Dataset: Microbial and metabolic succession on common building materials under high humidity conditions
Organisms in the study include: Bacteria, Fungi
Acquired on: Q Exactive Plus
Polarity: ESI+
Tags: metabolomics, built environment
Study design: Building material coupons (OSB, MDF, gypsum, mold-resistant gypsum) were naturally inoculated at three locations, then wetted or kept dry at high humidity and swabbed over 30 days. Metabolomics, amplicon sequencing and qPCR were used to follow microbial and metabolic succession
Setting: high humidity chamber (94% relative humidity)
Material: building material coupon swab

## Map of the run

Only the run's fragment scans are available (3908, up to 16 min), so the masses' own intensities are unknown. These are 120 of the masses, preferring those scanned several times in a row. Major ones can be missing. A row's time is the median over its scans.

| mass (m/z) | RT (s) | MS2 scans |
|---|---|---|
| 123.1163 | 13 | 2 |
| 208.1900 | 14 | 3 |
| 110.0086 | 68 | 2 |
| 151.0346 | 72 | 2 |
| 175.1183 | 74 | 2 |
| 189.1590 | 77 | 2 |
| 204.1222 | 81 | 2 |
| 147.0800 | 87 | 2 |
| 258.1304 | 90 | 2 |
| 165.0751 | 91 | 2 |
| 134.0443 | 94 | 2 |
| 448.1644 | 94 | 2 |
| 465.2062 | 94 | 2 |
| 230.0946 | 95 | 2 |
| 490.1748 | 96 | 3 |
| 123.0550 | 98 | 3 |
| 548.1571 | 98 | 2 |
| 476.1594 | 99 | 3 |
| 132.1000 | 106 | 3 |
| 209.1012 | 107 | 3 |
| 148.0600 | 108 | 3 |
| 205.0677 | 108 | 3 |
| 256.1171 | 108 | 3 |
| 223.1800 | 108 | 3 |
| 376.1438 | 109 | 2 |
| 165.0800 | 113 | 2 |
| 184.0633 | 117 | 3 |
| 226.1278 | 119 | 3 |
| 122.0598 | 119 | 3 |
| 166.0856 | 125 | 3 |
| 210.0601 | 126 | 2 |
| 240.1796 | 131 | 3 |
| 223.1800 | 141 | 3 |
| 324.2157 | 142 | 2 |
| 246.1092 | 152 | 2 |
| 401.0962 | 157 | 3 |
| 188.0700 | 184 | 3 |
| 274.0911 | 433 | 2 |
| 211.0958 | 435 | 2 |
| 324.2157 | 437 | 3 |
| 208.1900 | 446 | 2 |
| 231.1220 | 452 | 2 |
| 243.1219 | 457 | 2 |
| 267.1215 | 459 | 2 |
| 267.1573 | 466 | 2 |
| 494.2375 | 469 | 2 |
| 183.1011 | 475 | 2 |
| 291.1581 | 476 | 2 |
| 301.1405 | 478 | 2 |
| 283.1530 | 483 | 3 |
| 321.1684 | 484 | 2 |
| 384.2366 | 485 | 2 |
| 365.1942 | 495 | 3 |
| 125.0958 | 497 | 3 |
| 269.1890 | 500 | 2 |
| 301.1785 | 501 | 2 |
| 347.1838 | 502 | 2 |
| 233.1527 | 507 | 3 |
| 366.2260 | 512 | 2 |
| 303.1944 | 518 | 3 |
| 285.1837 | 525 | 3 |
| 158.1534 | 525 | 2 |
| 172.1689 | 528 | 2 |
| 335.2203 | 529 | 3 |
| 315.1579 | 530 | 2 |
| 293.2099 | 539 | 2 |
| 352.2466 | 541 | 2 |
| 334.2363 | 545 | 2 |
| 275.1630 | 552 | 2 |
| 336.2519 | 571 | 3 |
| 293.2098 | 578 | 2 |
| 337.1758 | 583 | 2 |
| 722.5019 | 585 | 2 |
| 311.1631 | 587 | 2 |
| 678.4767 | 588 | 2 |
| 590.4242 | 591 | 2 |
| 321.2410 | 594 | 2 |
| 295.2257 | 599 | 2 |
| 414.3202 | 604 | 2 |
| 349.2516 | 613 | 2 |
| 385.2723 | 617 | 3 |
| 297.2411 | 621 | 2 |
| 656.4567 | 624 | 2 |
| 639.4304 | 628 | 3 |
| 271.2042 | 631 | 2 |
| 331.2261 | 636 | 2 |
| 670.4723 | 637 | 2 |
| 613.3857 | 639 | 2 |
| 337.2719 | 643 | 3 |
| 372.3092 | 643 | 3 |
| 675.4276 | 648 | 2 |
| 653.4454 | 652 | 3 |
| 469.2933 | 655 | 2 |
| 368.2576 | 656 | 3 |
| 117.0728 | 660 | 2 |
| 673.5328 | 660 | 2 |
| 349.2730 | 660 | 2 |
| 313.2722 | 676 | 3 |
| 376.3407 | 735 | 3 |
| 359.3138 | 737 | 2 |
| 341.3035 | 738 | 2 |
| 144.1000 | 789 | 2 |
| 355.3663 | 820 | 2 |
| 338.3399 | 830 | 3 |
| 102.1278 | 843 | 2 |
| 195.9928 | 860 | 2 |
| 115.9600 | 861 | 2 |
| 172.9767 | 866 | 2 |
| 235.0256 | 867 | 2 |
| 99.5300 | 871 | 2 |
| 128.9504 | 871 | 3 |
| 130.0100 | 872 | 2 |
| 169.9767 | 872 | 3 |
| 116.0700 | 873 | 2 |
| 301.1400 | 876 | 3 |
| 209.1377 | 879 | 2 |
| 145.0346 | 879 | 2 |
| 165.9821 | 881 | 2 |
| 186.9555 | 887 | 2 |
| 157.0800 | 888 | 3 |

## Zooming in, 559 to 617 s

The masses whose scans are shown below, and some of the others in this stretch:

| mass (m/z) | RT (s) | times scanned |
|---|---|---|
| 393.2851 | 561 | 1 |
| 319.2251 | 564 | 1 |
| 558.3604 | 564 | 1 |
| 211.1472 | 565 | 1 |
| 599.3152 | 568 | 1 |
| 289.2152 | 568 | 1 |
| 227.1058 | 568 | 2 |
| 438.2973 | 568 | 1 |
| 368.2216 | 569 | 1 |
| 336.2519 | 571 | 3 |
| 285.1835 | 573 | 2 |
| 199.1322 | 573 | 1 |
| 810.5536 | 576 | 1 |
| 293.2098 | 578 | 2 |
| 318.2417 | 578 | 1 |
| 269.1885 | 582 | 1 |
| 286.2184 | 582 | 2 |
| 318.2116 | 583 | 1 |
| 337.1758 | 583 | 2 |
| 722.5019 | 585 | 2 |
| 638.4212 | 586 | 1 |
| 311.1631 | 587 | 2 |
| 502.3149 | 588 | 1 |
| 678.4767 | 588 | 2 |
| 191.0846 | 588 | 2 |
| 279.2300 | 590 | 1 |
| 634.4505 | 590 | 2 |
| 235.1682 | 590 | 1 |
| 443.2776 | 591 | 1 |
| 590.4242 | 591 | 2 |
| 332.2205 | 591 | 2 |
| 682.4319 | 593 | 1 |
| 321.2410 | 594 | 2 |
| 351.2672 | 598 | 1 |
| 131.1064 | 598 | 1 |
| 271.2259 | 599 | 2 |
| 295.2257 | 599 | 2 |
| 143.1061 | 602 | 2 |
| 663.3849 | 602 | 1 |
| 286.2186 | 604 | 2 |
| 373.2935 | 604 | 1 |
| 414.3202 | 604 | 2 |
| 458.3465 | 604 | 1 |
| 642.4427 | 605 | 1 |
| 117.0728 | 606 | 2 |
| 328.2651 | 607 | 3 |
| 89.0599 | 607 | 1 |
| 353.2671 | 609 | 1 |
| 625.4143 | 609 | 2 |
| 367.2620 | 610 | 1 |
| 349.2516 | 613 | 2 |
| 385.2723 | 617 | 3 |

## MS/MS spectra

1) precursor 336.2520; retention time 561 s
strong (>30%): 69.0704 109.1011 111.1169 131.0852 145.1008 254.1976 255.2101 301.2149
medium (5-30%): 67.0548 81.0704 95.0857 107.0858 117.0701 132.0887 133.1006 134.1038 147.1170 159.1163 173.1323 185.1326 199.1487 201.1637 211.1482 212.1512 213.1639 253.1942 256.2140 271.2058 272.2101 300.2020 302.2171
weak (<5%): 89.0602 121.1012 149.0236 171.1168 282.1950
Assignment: Ion C20H34NO3+, likely [M+NH4]+ of C20H30O3; structure open.
Fragment ions: 67.0548 C5H7+ | 69.0704 C5H9+ | 81.0704 C6H9+ | 95.0857 C7H11+ | 107.0858 C8H11+ | 109.1011 C8H13+ | 111.1169 C8H15+ | 117.0701 C9H9+ | 131.0852 C10H11+ | 133.1006 C10H13+ | 145.1008 C11H13+ | 147.1170 C11H15+ | 159.1163 C12H15+ | 173.1323 C13H17+ | 201.1637 C15H21+ | 253.1942 C19H25+ | 255.2101 C19H27+ | 271.2058 C19H27O+ | 301.2149 C20H29O2+

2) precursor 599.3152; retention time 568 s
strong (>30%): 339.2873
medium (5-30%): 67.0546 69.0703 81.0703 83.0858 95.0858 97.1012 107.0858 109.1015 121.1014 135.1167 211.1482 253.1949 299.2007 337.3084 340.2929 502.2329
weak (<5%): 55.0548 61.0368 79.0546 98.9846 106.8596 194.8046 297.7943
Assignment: Lipid LPI 18:1 (C27H51O12P, [M+H]+); chains and positions are not fixed.
Fragment ions: 55.0548 C4H7+ | 67.0546 C5H7+ | 69.0703 C5H9+ | 79.0546 C6H7+ | 81.0703 C6H9+ | 83.0858 C6H11+ | 95.0858 C7H11+ | 97.1012 C7H13+ | 98.9846 H4O4P+ | 107.0858 C8H11+ | 109.1015 C8H13+ | 121.1014 C9H13+ | 135.1167 C10H15+ | 211.1482 C16H19+ | 253.1949 C19H25+ | 299.2007 C20H27O2+ | 337.3084 C22H41O2+ | 339.2873 C21H39O3+

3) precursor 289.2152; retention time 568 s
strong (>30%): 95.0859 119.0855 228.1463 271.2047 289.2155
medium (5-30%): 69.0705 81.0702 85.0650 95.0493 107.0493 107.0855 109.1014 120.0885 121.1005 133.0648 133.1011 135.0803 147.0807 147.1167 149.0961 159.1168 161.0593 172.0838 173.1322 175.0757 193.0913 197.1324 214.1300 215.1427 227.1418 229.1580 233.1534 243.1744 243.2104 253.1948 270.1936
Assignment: Ion formula C19H29O2+; adduct and structure open.
Fragment ions: 69.0705 C5H9+ | 81.0702 C6H9+ | 85.0650 C5H9O+ | 95.0493 C6H7O+ | 95.0859 C7H11+ | 107.0493 C7H7O+ | 107.0855 C8H11+ | 109.1014 C8H13+ | 119.0855 C9H11+ | 121.1005 C9H13+ | 133.0648 C9H9O+ | 133.1011 C10H13+ | 135.0803 C9H11O+ | 147.0807 C10H11O+ | 147.1167 C11H15+ | 149.0961 C10H13O+ | 159.1168 C12H15+ | 161.0593 C10H9O2+ | 173.1322 C13H17+ | 175.0757 C11H11O2+ | 215.1427 C15H19O+ | 227.1418 C16H19O+ | 229.1580 C16H21O+ | 233.1534 C15H21O2+ | 243.1744 C17H23O+ | 243.2104 C18H27+ | 253.1948 C19H25+ | 271.2047 C19H27O+ | 289.2155 C19H29O2+ (precursor)

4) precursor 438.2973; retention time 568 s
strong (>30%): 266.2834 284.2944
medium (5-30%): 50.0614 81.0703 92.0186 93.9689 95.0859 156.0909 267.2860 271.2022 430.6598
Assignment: Ion C21H45NO6P+, likely [M+H]+ of C21H44NO6P; structure open. Class: Glycerophospholipids.
Fragment ions: 81.0703 C6H9+ | 95.0859 C7H11+ | 266.2834 C18H36N+ | 284.2944 C18H38NO+

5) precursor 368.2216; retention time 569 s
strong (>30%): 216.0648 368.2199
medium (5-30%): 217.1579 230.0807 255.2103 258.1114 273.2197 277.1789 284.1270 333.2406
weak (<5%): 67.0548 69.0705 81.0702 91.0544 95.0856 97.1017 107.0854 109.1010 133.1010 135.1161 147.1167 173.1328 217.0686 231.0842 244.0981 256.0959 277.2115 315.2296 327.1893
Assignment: Ion formula C23H30NO3+; adduct and structure open.
Fragment ions: 95.0856 C7H11+ | 109.1010 C8H13+ | 133.1010 C10H13+ | 216.0648 C12H10NO3+ | 217.1579 C15H21O+ | 230.0807 C13H12NO3+ | 255.2103 C19H27+ | 258.1114 C15H16NO3+ | 277.1789 C17H25O3+ | 284.1270 C17H18NO3+ | 368.2199 C23H30NO3+ (precursor)

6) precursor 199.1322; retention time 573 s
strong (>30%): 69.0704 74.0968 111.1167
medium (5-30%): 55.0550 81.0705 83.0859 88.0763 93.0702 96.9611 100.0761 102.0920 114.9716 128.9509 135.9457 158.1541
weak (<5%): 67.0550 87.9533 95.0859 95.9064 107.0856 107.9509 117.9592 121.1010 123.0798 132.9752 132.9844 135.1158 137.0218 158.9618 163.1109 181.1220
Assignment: Ion formula C11H19O3+; adduct and structure open.
Fragment ions: 55.0550 C4H7+ | 69.0704 C5H9+ | 81.0705 C6H9+ | 83.0859 C6H11+ | 93.0702 C7H9+ | 111.1167 C8H15+ | 121.1010 C9H13+ | 181.1220 C11H17O2+

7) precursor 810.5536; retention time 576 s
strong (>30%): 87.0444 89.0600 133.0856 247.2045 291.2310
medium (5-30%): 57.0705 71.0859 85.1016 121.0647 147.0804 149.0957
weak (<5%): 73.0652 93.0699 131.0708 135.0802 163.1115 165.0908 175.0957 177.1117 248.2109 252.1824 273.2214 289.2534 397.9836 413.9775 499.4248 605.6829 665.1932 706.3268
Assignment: Ion C41H80NO14+, likely [M+NH4]+ of C41H76O14; structure open. Class: Phenol ethers.
Possible structures for C41H76O14 [M+NH4]+ (probability): CCCCCCCCCc1ccc(OCCOCCOCCOCCOCCOCCOCCOCCOCCOCCOCCOCCOCCO)cc1 46% | CCCCCCC(C)(C)c1ccc(OCCOCCOCCOCCOCCOCCOCCOCCOCCOCCOCCOCCOCCO)cc1 7% | CCC(C)CCC(CC)c1ccc(OCCOCCOCCOCCOCCOCCOCCOCCOCCOCCOCCOCCOCCO)cc1 5% | CCCCCC(C)(CC)c1ccc(OCCOCCOCCOCCOCCOCCOCCOCCOCCOCCOCCOCCOCCO)cc1 4% | none of these 38%
Fragment ions: 57.0705 C4H9+ | 71.0859 C5H11+ | 85.1016 C6H13+ | 87.0444 C4H7O2+ | 89.0600 C4H9O2+ | 121.0647 C8H9O+ | 133.0856 C6H13O3+ | 147.0804 C10H11O+ | 149.0957 C10H13O+ | 163.1115 C11H15O+ | 165.0908 C10H13O2+ | 247.2045 C17H27O+ | 289.2534 C20H33O+ | 291.2310 C19H31O2+

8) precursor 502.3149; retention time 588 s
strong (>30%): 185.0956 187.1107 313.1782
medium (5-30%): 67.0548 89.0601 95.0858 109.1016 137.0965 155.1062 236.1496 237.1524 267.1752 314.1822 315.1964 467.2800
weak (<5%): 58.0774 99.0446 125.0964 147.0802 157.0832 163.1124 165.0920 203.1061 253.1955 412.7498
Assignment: Best ion formula, uncertain: C29H44NO6+.
Fragment ions: 67.0548 C5H7+ | 95.0858 C7H11+ | 109.1016 C8H13+ | 125.0964 C8H13O+ | 137.0965 C9H13O+ | 147.0802 C10H11O+ | 155.1062 C9H15O2+ | 163.1124 C11H15O+ | 185.0956 C13H13O+ | 187.1107 C13H15O+ | 203.1061 C13H15O2+ | 236.1496 C10H22NO5+ | 253.1955 C19H25+ | 267.1752 C19H23O+ | 313.1782 C20H25O3+ | 315.1964 C20H27O3+ | 467.2800 C29H39O5+

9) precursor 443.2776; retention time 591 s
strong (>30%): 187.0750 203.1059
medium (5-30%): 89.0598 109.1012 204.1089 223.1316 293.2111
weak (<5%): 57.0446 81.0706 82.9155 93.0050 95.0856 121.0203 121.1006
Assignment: Best ion formula, uncertain: C27H39O5+.
Possible structures for C27H38O5 [M+H]+ (probability): CC(C)=CCCC(=CCCC(C)=CCCC(C)(O)C1Cc2cc(O)cc(C)c2O1)C(=O)O 16% | CC(C)=CCCC(=CCCC(C)=CCCC1(C)Oc2c(C)cc(O)cc2CC1O)C(=O)O 10% | CC(C)=CCCC(=CCCC(C)=CCCC(C)(O)C=Cc1cc(O)c(C)cc1O)C(=O)O 9% | none of these 65%
Fragment ions: 81.0706 C6H9+ | 95.0856 C7H11+ | 109.1012 C8H13+ | 121.1006 C9H13+ | 187.0750 C12H11O2+ | 203.1059 C13H15O2+ | 223.1316 C13H19O3+ | 293.2111 C18H29O3+

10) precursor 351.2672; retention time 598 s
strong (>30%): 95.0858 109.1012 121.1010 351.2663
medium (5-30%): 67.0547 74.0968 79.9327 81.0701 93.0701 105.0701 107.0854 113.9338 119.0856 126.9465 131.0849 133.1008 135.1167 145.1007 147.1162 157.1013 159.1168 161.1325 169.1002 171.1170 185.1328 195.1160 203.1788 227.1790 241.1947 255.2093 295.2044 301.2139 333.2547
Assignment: Ion formula C25H35O+; adduct and structure open. Class: Prenol lipids.
Fragment ions: 67.0547 C5H7+ | 81.0701 C6H9+ | 93.0701 C7H9+ | 95.0858 C7H11+ | 105.0701 C8H9+ | 107.0854 C8H11+ | 109.1012 C8H13+ | 119.0856 C9H11+ | 121.1010 C9H13+ | 131.0849 C10H11+ | 133.1008 C10H13+ | 135.1167 C10H15+ | 145.1007 C11H13+ | 147.1162 C11H15+ | 157.1013 C12H13+ | 159.1168 C12H15+ | 161.1325 C12H17+ | 169.1002 C13H13+ | 171.1170 C13H15+ | 185.1328 C14H17+ | 195.1160 C15H15+ | 203.1788 C15H23+ | 227.1790 C17H23+ | 241.1947 C18H25+ | 255.2093 C19H27+ | 295.2044 C21H27O+ | 351.2663 C25H35O+ (precursor)

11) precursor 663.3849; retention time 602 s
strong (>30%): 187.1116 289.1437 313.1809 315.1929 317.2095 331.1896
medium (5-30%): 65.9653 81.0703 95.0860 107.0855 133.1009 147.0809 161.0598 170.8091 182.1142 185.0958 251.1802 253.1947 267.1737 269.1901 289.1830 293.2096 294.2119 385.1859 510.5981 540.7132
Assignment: By mass alone: 133.1009 C10H13+, 107.0855 C8H11+, 95.0860 C7H11+, 81.0703 C6H9+. No confident formula. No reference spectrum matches.

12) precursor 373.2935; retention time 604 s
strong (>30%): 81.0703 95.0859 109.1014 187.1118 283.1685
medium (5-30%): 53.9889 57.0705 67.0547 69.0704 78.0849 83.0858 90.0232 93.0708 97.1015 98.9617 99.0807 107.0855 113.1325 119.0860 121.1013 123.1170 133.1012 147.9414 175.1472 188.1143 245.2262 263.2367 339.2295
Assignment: Ion C21H41O5+, likely [M+H]+ of C21H40O5; structure open.
Fragment ions: 57.0705 C4H9+ | 67.0547 C5H7+ | 69.0704 C5H9+ | 81.0703 C6H9+ | 83.0858 C6H11+ | 95.0859 C7H11+ | 97.1015 C7H13+ | 99.0807 C6H11O+ | 107.0855 C8H11+ | 109.1014 C8H13+ | 113.1325 C8H17+ | 119.0860 C9H11+ | 121.1013 C9H13+ | 123.1170 C9H15+ | 133.1012 C10H13+ | 175.1472 C13H19+ | 187.1118 C13H15O+ | 245.2262 C18H29+ | 263.2367 C18H31O+

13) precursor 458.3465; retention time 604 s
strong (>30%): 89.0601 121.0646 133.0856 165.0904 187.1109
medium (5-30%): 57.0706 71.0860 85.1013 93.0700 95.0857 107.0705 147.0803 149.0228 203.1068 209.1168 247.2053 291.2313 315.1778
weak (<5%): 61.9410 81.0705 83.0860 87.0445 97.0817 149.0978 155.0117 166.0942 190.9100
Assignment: Ion C25H48NO6+, likely [M+NH4]+ of C25H44O6; structure open. Class: Benzene and substituted derivatives.
Possible structures for C25H44O6 [M+NH4]+ (probability): CCCCCCC(C)(C)c1ccc(OCCOCCOCCOCCOCCO)cc1 28% | CCCCCCCCCc1ccc(OCCOCCOCCOCCOCCO)cc1 14% | none of these 58%
Fragment ions: 57.0706 C4H9+ | 71.0860 C5H11+ | 81.0705 C6H9+ | 83.0860 C6H11+ | 85.1013 C6H13+ | 87.0445 C4H7O2+ | 93.0700 C7H9+ | 95.0857 C7H11+ | 107.0705 C4H11O3+ | 121.0646 C8H9O+ | 147.0803 C10H11O+ | 149.0228 C8H5O3+ | 165.0904 C10H13O2+ | 187.1109 C13H15O+ | 203.1068 C13H15O2+ | 209.1168 C12H17O3+ | 247.2053 C17H27O+

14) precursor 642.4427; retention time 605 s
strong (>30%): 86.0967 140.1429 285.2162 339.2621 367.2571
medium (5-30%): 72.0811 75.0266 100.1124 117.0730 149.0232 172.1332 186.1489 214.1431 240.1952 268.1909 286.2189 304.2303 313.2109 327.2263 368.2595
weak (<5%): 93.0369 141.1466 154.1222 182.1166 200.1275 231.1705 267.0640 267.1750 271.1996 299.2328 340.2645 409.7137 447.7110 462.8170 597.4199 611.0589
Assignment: Best ion formula, uncertain: C32H60N5O8+. This ion alone may not settle the call.
Fragment ions: 72.0811 C4H10N+ | 86.0967 C5H12N+ | 100.1124 C6H14N+ | 140.1429 C9H18N+ | 149.0232 C8H5O3+ | 172.1332 C9H18NO2+ | 186.1489 C10H20NO2+ | 214.1431 C11H20NO3+ | 240.1952 C14H26NO2+ | 268.1909 C15H26NO3+ | 285.2162 C15H29N2O3+ | 299.2328 C16H31N2O3+ | 313.2109 C16H29N2O4+ | 327.2263 C17H31N2O4+ | 597.4199 C31H57N4O7+

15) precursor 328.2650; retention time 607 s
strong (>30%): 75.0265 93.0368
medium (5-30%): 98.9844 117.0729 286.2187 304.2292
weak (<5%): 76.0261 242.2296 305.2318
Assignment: Losses from the precursor: C3H6 to 286.2187. Tentative formulas, best first: C19H38NOS+ 0.31. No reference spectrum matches.

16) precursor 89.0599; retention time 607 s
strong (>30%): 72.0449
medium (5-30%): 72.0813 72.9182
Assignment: Ion formula C4H9O2+; adduct and structure open. A better scan would help confirm this. Much of the strong signal is not assigned to this ion.

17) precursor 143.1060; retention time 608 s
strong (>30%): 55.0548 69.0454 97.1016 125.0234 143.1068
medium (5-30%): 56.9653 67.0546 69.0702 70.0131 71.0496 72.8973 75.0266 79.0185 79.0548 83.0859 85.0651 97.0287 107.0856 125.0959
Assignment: Ion C8H15O2+, likely [M+H]+ of C8H14O2; structure open.

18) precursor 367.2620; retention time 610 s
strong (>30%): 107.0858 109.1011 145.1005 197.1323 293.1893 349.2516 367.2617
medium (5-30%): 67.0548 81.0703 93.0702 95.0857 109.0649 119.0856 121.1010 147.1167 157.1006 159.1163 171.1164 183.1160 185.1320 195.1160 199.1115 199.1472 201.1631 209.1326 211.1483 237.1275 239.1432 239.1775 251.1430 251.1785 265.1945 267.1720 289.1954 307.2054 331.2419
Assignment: Ion formula C25H35O2+; adduct and structure open. Class: Prenol lipids.
Fragment ions: 67.0548 C5H7+ | 81.0703 C6H9+ | 93.0702 C7H9+ | 95.0857 C7H11+ | 107.0858 C8H11+ | 109.0649 C7H9O+ | 109.1011 C8H13+ | 119.0856 C9H11+ | 121.1010 C9H13+ | 145.1005 C11H13+ | 147.1167 C11H15+ | 157.1006 C12H13+ | 159.1163 C12H15+ | 171.1164 C13H15+ | 183.1160 C14H15+ | 185.1320 C14H17+ | 195.1160 C15H15+ | 197.1323 C15H17+ | 199.1115 C14H15O+ | 199.1472 C15H19+ | 201.1631 C15H21+ | 209.1326 C16H17+ | 211.1483 C16H19+ | 237.1275 C17H17O+ | 239.1432 C17H19O+ | 251.1430 C18H19O+ | 251.1785 C19H23+ | 265.1945 C20H25+ | 289.1954 C22H25+ | 293.1893 C21H25O+ | 307.2054 C22H27O+ | 331.2419 C25H31+ | 349.2516 C25H33O+ | 367.2617 C25H35O2+ (precursor)

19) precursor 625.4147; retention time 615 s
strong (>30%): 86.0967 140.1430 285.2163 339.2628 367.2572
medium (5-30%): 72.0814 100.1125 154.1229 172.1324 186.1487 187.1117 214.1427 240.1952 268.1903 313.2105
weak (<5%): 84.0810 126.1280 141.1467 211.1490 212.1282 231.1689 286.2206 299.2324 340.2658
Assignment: Ion C32H57N4O8+, likely [M+H]+ of C32H56N4O8; structure open. Class: Peptidomimetics.
Possible structures for C32H56N4O8 [M+H]+ (probability): Sporidesmolide-III, CC(C)CC1NC(=O)C(C(C)C)NC(=O)C(C(C)C)OC(=O)C(CC(C)C)NC(=O)C(C(C)C)NC(=O)C(C(C)C)OC1=O 43% | none of these 57%
Fragment ions: 72.0814 C4H10N+ | 86.0967 C5H12N+ | 100.1125 C6H14N+ | 140.1430 C9H18N+ | 154.1229 C9H16NO+ | 172.1324 C9H18NO2+ | 186.1487 C10H20NO2+ | 187.1117 C13H15O+ | 214.1427 C11H20NO3+ | 240.1952 C14H26NO2+ | 268.1903 C15H26NO3+ | 285.2163 C15H29N2O3+ | 313.2105 C16H29N2O4+ | 339.2628 C19H35N2O3+ | 367.2572 C20H35N2O4+

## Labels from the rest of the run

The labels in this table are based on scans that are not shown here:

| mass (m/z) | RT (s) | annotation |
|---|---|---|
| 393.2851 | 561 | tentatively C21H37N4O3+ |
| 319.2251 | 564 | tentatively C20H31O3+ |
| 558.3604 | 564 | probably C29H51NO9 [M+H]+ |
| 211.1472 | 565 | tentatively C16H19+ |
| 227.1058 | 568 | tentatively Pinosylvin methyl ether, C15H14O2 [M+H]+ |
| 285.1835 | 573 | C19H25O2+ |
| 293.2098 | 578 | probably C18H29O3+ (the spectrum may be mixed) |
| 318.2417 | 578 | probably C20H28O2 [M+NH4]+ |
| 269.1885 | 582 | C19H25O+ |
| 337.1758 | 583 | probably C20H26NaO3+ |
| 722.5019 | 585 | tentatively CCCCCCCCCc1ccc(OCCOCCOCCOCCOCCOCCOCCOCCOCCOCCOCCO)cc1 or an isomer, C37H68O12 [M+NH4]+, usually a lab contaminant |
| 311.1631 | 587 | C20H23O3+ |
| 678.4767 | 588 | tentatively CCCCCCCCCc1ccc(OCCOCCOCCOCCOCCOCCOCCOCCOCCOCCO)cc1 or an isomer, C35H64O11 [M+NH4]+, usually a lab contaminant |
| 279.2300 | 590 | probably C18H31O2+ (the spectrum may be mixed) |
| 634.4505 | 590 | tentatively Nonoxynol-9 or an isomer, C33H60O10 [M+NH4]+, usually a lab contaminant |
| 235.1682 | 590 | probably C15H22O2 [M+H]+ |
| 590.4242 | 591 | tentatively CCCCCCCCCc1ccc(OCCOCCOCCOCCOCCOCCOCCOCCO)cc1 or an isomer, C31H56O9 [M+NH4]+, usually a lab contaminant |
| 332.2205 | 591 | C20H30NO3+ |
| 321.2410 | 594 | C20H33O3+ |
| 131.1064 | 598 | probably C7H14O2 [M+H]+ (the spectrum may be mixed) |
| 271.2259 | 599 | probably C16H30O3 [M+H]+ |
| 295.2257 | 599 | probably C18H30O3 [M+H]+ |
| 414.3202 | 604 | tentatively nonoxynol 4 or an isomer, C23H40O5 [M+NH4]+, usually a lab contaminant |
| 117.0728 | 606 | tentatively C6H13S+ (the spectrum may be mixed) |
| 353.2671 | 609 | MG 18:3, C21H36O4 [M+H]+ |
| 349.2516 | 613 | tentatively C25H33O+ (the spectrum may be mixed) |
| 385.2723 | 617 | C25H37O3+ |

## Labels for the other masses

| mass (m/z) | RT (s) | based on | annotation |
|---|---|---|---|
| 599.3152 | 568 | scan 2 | LPI 18:1, C27H51O12P [M+H]+ |
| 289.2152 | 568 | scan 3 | C19H29O2+ |
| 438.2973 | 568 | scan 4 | probably C21H44NO6P [M+H]+ |
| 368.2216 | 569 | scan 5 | C23H30NO3+ |
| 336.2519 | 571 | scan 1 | probably C20H30O3 [M+NH4]+ |
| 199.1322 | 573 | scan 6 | C11H19O3+ |
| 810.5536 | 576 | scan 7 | probably C41H76O14 [M+NH4]+, in a PEG-type series, so probably a contaminant |
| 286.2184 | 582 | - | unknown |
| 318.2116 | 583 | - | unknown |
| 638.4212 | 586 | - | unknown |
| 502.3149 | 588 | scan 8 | tentatively C29H44NO6+ |
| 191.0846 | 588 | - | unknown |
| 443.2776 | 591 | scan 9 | tentatively C27H39O5+ |
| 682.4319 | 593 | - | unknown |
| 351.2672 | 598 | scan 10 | C25H35O+ |
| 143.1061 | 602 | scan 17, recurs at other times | probably C8H14O2 [M+H]+ (perhaps background, or a peak's tail) |
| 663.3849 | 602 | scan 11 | unknown |
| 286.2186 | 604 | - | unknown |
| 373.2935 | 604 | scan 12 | probably C21H40O5 [M+H]+ |
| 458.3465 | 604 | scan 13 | probably C25H44O6 [M+NH4]+, in a PEG-type series, so probably a contaminant |
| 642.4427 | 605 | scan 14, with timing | probably [M+NH4]+ of the molecule that gives 625.4143 (C32H56N4O8) |
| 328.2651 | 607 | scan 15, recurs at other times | unknown (perhaps background, or a peak's tail) |
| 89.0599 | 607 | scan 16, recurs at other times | probably C4H9O2+ (the spectrum may be mixed) (perhaps background, or a peak's tail) |
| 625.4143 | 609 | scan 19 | probably C32H56N4O8 [M+H]+ |
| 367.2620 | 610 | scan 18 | C25H35O2+ |

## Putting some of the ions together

- At 609 s, 2 masses probably come from one molecule, C32H56N4O8: 625.4143 [M+H]+ and 642.4427 [M+NH4]+.